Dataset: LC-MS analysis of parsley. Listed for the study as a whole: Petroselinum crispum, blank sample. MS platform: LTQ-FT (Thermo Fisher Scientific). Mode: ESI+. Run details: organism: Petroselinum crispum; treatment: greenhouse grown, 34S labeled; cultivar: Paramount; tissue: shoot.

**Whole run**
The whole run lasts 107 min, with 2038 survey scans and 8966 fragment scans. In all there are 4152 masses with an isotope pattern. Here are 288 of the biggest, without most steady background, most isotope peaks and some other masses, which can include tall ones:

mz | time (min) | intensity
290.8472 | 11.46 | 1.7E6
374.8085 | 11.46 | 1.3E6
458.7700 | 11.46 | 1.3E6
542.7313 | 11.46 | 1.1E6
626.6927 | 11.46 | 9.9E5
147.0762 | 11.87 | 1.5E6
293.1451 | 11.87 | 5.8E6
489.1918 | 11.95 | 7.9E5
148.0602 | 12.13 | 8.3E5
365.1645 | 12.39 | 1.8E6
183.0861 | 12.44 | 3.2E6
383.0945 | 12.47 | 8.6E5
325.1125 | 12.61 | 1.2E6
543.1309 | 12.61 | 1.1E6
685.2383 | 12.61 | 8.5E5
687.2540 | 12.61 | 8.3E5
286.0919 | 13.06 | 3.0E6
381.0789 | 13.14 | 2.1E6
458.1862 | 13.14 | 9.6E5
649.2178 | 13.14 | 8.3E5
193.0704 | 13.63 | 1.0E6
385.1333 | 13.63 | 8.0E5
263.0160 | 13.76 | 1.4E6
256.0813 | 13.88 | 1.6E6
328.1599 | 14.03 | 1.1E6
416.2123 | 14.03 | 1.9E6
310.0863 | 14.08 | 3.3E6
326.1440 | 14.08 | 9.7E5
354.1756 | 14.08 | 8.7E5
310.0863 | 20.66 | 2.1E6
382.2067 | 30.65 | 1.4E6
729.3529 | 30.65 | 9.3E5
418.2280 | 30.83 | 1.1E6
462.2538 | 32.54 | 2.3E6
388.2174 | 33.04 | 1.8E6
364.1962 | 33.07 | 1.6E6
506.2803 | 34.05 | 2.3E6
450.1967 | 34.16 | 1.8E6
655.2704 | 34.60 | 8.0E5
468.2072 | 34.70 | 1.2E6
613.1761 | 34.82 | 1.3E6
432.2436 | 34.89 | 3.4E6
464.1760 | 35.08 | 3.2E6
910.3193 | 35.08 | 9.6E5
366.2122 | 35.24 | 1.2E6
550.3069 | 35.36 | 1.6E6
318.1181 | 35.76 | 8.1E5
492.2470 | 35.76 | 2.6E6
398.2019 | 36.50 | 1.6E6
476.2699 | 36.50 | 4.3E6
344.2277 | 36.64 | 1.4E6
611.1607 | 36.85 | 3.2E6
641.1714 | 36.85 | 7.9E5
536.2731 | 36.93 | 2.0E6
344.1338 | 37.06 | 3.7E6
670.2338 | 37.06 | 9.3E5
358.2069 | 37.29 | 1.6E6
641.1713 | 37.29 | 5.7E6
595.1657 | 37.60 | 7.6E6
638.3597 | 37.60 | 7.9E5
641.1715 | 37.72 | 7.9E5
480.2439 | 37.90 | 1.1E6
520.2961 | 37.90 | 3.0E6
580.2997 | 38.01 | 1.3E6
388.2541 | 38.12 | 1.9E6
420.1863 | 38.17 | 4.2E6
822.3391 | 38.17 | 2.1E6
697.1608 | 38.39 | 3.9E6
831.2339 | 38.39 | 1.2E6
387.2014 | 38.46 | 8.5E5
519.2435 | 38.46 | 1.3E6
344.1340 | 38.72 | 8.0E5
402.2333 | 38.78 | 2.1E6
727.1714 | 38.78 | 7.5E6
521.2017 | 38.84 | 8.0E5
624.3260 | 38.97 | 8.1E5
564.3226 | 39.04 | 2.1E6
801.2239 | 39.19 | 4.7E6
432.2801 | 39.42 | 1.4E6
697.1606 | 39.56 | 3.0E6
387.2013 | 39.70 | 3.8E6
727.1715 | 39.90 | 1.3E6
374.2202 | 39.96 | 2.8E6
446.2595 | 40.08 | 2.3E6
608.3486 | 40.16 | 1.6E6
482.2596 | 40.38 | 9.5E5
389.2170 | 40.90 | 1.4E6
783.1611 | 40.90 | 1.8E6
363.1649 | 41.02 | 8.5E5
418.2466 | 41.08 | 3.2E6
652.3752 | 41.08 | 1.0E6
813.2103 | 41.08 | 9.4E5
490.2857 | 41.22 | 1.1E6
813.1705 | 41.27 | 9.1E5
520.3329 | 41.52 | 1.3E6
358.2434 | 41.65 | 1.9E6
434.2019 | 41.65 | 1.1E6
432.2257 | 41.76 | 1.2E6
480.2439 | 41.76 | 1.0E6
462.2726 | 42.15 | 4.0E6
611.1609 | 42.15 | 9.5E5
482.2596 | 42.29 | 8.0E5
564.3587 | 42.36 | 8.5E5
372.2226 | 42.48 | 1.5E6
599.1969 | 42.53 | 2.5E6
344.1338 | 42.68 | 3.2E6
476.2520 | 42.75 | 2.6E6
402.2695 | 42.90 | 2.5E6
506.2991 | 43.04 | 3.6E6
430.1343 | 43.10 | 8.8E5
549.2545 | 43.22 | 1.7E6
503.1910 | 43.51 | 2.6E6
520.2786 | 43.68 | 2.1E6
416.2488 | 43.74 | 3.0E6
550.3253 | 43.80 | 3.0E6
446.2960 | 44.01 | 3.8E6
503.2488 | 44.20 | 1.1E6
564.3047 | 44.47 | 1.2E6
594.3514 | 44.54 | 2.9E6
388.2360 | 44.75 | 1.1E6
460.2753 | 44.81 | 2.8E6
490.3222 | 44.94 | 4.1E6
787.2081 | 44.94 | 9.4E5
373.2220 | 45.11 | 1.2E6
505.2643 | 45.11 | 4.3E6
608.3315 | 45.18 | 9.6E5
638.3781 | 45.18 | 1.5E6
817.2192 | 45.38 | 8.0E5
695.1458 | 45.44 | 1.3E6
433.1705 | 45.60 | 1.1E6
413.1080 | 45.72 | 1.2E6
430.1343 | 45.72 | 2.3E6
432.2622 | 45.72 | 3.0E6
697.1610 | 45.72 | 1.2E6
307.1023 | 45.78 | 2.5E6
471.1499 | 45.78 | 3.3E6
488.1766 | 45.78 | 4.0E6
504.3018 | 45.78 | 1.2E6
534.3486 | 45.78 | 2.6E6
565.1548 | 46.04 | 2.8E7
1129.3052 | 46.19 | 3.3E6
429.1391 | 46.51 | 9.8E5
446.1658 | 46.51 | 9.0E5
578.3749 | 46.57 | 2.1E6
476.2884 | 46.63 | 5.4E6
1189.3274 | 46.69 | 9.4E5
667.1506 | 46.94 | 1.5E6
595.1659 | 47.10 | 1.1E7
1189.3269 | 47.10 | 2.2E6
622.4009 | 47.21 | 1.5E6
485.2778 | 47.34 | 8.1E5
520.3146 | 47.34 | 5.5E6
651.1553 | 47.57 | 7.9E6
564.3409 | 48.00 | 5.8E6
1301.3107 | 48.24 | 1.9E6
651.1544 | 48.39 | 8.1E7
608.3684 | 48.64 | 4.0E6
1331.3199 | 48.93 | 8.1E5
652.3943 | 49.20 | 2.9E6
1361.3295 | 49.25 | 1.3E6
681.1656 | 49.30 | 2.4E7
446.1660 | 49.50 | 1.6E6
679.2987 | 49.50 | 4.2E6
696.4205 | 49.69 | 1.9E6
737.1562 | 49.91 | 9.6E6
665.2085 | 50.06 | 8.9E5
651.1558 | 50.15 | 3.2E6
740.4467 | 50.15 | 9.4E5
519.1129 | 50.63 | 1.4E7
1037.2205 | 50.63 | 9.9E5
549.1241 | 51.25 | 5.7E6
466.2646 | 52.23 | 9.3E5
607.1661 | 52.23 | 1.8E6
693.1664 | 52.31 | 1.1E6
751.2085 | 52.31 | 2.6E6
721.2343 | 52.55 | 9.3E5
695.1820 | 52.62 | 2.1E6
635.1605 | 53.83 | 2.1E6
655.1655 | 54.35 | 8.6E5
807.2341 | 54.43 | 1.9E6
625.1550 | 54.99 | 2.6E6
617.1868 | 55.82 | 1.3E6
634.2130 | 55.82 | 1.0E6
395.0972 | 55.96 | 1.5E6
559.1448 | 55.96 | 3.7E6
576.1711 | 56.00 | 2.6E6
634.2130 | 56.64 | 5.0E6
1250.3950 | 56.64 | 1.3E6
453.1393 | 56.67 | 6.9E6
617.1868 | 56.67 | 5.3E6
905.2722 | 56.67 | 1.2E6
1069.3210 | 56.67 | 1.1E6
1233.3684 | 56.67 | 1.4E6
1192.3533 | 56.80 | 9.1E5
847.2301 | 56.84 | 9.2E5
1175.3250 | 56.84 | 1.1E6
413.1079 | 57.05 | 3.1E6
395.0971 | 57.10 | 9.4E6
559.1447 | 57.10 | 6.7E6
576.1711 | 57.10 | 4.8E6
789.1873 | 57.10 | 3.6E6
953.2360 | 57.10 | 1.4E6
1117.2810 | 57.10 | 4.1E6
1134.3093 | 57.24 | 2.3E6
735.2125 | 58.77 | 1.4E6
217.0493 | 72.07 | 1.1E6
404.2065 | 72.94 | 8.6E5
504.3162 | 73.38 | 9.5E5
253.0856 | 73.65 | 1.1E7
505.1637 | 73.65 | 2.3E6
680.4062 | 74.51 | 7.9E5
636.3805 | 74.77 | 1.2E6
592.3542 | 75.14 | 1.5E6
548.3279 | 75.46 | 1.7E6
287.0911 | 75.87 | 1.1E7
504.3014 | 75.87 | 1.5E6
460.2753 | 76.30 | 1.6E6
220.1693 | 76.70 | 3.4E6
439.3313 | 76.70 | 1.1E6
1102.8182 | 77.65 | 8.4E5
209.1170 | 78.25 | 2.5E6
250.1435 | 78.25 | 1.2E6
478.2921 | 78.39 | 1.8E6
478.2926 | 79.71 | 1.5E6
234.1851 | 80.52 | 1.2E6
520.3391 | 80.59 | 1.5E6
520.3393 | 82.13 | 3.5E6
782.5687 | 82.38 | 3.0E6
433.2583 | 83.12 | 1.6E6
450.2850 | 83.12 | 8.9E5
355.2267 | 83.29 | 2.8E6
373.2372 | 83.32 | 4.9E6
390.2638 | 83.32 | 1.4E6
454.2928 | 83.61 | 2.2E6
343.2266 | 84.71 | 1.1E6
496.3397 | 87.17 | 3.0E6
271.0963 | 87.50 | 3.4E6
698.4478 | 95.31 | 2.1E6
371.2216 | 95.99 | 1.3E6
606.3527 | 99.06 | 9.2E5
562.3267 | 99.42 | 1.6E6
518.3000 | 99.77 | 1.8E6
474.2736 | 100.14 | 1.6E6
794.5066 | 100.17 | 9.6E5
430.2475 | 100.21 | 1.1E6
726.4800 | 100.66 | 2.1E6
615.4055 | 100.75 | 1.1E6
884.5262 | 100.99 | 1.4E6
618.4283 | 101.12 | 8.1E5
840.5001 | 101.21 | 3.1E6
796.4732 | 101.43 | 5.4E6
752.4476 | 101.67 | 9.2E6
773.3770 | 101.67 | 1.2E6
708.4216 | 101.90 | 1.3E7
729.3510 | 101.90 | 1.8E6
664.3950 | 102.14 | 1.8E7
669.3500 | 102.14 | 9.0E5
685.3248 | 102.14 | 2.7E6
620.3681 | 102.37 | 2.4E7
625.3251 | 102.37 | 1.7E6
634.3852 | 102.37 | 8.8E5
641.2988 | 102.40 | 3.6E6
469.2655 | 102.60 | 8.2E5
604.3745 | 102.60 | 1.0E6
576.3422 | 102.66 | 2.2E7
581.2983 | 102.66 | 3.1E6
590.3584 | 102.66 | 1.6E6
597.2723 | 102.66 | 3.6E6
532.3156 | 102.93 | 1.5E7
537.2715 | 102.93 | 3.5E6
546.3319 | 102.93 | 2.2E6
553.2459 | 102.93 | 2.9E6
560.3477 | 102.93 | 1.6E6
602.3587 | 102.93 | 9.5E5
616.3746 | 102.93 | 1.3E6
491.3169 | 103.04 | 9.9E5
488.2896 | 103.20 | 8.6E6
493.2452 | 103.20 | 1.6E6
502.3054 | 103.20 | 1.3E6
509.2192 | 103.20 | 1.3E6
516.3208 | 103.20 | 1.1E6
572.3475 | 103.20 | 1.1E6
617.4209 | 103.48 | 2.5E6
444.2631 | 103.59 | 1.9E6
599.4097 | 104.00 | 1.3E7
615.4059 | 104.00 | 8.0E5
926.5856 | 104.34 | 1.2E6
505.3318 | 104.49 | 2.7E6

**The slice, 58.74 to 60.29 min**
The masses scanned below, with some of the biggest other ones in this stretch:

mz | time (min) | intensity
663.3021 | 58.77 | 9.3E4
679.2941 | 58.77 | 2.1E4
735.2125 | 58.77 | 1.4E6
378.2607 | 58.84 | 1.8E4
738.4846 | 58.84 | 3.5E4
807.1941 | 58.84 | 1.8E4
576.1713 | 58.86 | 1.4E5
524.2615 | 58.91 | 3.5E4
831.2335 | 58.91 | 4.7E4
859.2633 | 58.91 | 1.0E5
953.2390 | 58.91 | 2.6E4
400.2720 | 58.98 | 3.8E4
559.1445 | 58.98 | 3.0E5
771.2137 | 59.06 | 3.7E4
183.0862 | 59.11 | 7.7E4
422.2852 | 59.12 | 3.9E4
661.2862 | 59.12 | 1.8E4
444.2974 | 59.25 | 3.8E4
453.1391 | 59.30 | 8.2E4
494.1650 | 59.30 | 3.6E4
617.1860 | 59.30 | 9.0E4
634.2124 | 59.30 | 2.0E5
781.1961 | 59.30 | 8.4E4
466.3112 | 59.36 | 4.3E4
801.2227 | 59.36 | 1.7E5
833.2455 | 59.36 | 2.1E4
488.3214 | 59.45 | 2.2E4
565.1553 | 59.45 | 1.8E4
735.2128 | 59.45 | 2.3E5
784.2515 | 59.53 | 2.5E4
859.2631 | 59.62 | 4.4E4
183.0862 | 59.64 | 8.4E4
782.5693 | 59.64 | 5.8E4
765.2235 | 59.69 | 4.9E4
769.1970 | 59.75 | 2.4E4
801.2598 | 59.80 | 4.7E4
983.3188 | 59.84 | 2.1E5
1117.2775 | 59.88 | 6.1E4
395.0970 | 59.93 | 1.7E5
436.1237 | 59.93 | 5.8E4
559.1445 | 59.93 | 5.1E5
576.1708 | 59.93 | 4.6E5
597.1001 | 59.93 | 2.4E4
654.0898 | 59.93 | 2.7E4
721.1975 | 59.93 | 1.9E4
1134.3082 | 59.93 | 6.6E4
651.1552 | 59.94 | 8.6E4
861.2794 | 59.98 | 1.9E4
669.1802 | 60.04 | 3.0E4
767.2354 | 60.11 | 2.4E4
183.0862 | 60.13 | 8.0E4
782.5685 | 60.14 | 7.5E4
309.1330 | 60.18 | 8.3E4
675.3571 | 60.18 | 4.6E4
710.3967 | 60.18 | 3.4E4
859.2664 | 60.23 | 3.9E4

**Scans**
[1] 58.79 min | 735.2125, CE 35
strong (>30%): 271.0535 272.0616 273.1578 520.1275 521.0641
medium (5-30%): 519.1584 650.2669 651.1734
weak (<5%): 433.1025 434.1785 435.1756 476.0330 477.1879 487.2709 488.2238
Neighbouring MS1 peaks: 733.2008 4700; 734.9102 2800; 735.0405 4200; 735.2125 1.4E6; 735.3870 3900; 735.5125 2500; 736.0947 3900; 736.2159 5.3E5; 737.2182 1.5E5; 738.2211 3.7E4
Ion formula probably C34H39O18+.

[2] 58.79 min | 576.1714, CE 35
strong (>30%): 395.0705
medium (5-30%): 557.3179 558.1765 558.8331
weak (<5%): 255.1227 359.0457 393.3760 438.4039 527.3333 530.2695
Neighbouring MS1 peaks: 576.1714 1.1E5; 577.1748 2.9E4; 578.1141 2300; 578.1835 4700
Tentative formulas, best first: C27H30NO13+, score 0.31.

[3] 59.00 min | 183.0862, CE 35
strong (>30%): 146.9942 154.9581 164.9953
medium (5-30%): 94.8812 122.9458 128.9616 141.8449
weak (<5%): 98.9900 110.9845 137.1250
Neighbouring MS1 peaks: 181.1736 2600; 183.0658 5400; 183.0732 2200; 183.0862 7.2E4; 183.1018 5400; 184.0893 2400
Ion formula probably C6H15O6+. Much of the strong signal is not assigned to this ion.

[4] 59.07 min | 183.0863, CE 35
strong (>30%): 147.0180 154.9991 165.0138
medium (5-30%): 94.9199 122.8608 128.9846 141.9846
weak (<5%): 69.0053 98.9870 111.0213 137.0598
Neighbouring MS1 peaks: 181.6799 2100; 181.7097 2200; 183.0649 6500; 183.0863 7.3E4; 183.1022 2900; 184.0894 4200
Ion formula probably C6H15O6+. Much of the strong signal is not assigned to this ion.

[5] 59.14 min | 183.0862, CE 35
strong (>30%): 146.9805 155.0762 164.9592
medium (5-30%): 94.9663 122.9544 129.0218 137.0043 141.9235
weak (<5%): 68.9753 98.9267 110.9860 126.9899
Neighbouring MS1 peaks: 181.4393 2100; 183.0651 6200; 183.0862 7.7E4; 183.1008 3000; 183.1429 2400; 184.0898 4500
Ion formula probably C6H15O6+. Much of the strong signal is not assigned to this ion.

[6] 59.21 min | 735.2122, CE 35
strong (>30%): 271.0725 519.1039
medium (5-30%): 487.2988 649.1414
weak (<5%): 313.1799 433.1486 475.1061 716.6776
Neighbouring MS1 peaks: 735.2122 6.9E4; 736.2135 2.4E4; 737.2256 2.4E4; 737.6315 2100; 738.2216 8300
Tentative formulas, best first: C38H41O11P2+, score 0.12.

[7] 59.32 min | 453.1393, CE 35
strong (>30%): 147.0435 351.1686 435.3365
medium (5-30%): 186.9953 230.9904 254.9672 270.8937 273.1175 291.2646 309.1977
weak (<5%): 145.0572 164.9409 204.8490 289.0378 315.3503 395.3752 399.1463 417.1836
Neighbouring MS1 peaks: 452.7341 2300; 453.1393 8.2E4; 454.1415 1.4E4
Ion formula probably C21H25O11+. Much of the strong signal is not assigned to this ion.

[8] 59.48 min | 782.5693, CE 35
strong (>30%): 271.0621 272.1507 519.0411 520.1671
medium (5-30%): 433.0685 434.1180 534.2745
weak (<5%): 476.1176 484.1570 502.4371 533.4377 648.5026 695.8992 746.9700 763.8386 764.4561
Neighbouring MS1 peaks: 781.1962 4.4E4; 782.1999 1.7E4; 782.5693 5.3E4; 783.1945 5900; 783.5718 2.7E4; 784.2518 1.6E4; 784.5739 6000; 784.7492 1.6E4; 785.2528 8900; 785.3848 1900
Ion formula probably C44H81NO8P+. Much of the strong signal is not assigned to this ion.

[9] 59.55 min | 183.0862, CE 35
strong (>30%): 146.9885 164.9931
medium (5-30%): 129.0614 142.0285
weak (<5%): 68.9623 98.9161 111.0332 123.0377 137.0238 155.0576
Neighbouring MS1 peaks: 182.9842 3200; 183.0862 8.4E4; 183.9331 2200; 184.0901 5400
Ion formula probably C6H15O6+. Much of the strong signal is not assigned to this ion.

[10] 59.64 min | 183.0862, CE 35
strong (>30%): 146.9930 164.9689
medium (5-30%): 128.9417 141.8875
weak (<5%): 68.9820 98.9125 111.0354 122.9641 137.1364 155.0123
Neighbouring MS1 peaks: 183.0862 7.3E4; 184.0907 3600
Ion formula probably C6H15O6+. Much of the strong signal is not assigned to this ion.

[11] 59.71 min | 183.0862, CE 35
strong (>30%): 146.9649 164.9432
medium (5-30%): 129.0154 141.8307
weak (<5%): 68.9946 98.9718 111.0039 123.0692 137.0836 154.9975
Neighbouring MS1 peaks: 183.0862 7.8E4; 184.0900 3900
Ion formula probably C6H15O6+. A better scan would help confirm this. Much of the strong signal is not assigned to this ion.

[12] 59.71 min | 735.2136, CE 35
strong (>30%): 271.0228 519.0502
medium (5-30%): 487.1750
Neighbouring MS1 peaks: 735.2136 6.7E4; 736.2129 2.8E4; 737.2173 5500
Tentative formulas, best first: C45H36O8P+, score 0.32.

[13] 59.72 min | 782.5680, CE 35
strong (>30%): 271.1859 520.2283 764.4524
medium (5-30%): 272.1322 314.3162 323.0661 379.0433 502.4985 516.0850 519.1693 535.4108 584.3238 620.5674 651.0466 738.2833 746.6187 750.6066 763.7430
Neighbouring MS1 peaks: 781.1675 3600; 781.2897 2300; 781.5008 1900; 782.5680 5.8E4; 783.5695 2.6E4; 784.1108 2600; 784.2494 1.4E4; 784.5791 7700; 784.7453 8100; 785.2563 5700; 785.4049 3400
Fragment formulas: 535.4108 C29H60O6P+, 502.4985 C34H64NO+. Ion formula probably C44H81NO8P+. Much of the strong signal is not assigned to this ion.

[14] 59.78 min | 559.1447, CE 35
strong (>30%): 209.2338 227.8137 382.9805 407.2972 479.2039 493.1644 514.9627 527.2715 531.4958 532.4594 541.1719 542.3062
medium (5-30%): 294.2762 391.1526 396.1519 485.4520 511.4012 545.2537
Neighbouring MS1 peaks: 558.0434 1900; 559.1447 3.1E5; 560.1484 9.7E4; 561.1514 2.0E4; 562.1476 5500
Ion formula probably C27H27O13+. Much of the strong signal is not assigned to this ion.

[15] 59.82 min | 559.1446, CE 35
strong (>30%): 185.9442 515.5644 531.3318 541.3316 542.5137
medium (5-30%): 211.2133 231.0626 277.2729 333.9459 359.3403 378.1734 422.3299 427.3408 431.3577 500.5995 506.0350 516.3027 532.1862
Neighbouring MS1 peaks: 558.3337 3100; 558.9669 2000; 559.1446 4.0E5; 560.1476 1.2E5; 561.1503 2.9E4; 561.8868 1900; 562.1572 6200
Ion formula probably C27H27O13+. Much of the strong signal is not assigned to this ion.

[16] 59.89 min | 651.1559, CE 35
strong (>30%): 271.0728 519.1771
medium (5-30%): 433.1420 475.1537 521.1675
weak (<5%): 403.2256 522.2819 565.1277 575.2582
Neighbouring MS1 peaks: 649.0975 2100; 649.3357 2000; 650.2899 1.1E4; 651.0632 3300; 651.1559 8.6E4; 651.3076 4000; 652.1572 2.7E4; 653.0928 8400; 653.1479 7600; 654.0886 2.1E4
Tentative formulas, best first: C21H37N2O17P2+, score 0.22.

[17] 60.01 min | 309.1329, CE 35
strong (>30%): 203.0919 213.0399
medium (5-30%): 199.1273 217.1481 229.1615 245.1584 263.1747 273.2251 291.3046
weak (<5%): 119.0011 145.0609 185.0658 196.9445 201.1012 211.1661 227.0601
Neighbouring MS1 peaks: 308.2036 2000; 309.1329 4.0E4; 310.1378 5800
Tentative formulas, best first: C16H21O6+, score 0.42.

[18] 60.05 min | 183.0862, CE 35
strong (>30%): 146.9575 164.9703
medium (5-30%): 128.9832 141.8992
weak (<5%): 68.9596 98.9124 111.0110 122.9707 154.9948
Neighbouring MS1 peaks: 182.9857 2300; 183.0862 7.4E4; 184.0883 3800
Ion formula probably C6H15O6+. A better scan would help confirm this. Much of the strong signal is not assigned to this ion.

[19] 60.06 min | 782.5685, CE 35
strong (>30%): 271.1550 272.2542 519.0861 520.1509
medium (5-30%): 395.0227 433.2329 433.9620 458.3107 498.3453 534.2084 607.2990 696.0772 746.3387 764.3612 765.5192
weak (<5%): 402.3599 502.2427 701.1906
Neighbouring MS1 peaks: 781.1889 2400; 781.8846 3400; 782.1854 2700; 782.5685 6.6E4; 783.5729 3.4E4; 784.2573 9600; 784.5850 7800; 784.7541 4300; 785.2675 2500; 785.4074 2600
Ion formula probably C44H81NO8P+. Much of the strong signal is not assigned to this ion.

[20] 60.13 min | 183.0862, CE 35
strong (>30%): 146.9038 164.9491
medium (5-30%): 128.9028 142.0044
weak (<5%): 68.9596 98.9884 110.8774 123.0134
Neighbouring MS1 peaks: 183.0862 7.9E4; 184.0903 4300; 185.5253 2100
Ion formula probably C6H15O6+. Much of the strong signal is not assigned to this ion.

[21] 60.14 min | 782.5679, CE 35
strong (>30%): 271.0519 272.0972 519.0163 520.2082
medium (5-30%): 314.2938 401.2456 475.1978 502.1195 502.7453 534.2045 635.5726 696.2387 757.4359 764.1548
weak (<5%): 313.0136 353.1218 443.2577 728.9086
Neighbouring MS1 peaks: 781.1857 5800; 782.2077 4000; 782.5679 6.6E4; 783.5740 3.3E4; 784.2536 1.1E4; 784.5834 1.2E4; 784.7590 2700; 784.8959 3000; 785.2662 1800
Ion formula probably C44H81NO8P+. A better scan would help confirm this.

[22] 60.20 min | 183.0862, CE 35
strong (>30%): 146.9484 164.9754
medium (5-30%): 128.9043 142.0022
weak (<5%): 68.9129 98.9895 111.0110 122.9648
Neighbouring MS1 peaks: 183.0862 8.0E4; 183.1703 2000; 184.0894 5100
Ion formula probably C6H15O6+. Much of the strong signal is not assigned to this ion.

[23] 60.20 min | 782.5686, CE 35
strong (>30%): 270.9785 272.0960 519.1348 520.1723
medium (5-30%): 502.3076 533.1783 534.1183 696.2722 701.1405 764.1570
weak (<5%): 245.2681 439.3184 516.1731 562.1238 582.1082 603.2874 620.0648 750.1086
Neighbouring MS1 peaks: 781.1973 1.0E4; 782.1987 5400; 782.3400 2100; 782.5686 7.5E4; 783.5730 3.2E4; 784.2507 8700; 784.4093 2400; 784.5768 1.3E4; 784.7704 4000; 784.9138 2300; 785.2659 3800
Ion formula probably C44H81NO8P+.

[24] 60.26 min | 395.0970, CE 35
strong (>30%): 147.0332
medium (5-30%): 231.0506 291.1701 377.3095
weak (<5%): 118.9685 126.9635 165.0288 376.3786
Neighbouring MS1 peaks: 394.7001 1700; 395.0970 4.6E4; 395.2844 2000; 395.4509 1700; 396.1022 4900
Tentative formulas, best first: C10H25N2O10P2+, score 0.10.

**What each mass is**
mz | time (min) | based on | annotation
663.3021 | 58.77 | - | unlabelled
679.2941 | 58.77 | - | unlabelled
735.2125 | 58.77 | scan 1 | tentatively C34H39O18+
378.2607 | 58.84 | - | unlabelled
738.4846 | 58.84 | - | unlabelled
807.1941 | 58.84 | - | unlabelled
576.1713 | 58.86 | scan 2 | unlabelled
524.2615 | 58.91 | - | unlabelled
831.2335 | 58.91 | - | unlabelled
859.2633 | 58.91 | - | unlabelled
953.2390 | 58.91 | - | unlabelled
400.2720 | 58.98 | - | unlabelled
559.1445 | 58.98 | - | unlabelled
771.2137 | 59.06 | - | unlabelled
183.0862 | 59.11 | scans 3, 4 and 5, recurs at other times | tentatively C6H15O6+ (the spectrum may be mixed) (perhaps background, or a peak's tail)
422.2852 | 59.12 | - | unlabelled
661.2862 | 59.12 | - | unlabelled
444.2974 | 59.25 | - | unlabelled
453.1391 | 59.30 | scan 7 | tentatively C21H25O11+ (the spectrum may be mixed)
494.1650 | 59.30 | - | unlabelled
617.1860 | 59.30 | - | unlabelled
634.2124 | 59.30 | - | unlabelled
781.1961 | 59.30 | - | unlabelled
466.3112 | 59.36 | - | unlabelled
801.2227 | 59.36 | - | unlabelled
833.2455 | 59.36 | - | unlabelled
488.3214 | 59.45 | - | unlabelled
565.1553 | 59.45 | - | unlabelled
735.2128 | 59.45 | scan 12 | unlabelled
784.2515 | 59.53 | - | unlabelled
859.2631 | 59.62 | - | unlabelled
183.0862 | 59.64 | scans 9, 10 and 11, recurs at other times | tentatively C6H15O6+ (the spectrum may be mixed) (perhaps background, or a peak's tail)
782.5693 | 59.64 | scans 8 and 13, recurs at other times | tentatively C44H81NO8P+ (the spectrum may be mixed) (perhaps background, or a peak's tail)
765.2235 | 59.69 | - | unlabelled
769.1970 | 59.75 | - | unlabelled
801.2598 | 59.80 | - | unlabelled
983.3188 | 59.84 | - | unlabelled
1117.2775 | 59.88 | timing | probably [2M+H]+ of the molecule that gives 559.1445 (tentatively C27H26O13)
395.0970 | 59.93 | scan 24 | unlabelled
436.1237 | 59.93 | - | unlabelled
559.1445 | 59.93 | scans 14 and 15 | tentatively C27H27O13+ (the spectrum may be mixed), which with 576.1708, 597.1001, 1117.2775 and 1134.3082 fits [M+H]+ of C27H26O13
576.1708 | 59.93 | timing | probably [M+NH4]+ of the molecule that gives 559.1445 (tentatively C27H26O13)
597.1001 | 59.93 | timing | probably [M+K]+ of the molecule that gives 559.1445 (tentatively C27H26O13)
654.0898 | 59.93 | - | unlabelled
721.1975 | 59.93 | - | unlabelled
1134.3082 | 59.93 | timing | probably [2M+NH4]+ of the molecule that gives 559.1445 (tentatively C27H26O13)
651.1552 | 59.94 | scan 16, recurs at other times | unlabelled (perhaps background, or a peak's tail)
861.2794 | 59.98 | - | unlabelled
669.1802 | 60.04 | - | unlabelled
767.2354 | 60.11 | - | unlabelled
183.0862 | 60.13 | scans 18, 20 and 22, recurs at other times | tentatively C6H15O6+ (the spectrum may be mixed) (perhaps background, or a peak's tail)
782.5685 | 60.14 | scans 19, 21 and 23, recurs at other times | tentatively C44H81NO8P+ (the spectrum may be mixed) (perhaps background, or a peak's tail)
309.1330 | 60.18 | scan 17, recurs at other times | unlabelled (perhaps background, or a peak's tail)
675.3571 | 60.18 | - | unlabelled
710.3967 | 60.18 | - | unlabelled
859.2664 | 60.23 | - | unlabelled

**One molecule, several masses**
- At 59.93 min, 5 masses probably come from one molecule, C27H26O13: 559.1445 [M+H]+, 576.1708 [M+NH4]+, 597.1001 [M+K]+, 1117.2775 [2M+H]+ and 1134.3082 [2M+NH4]+.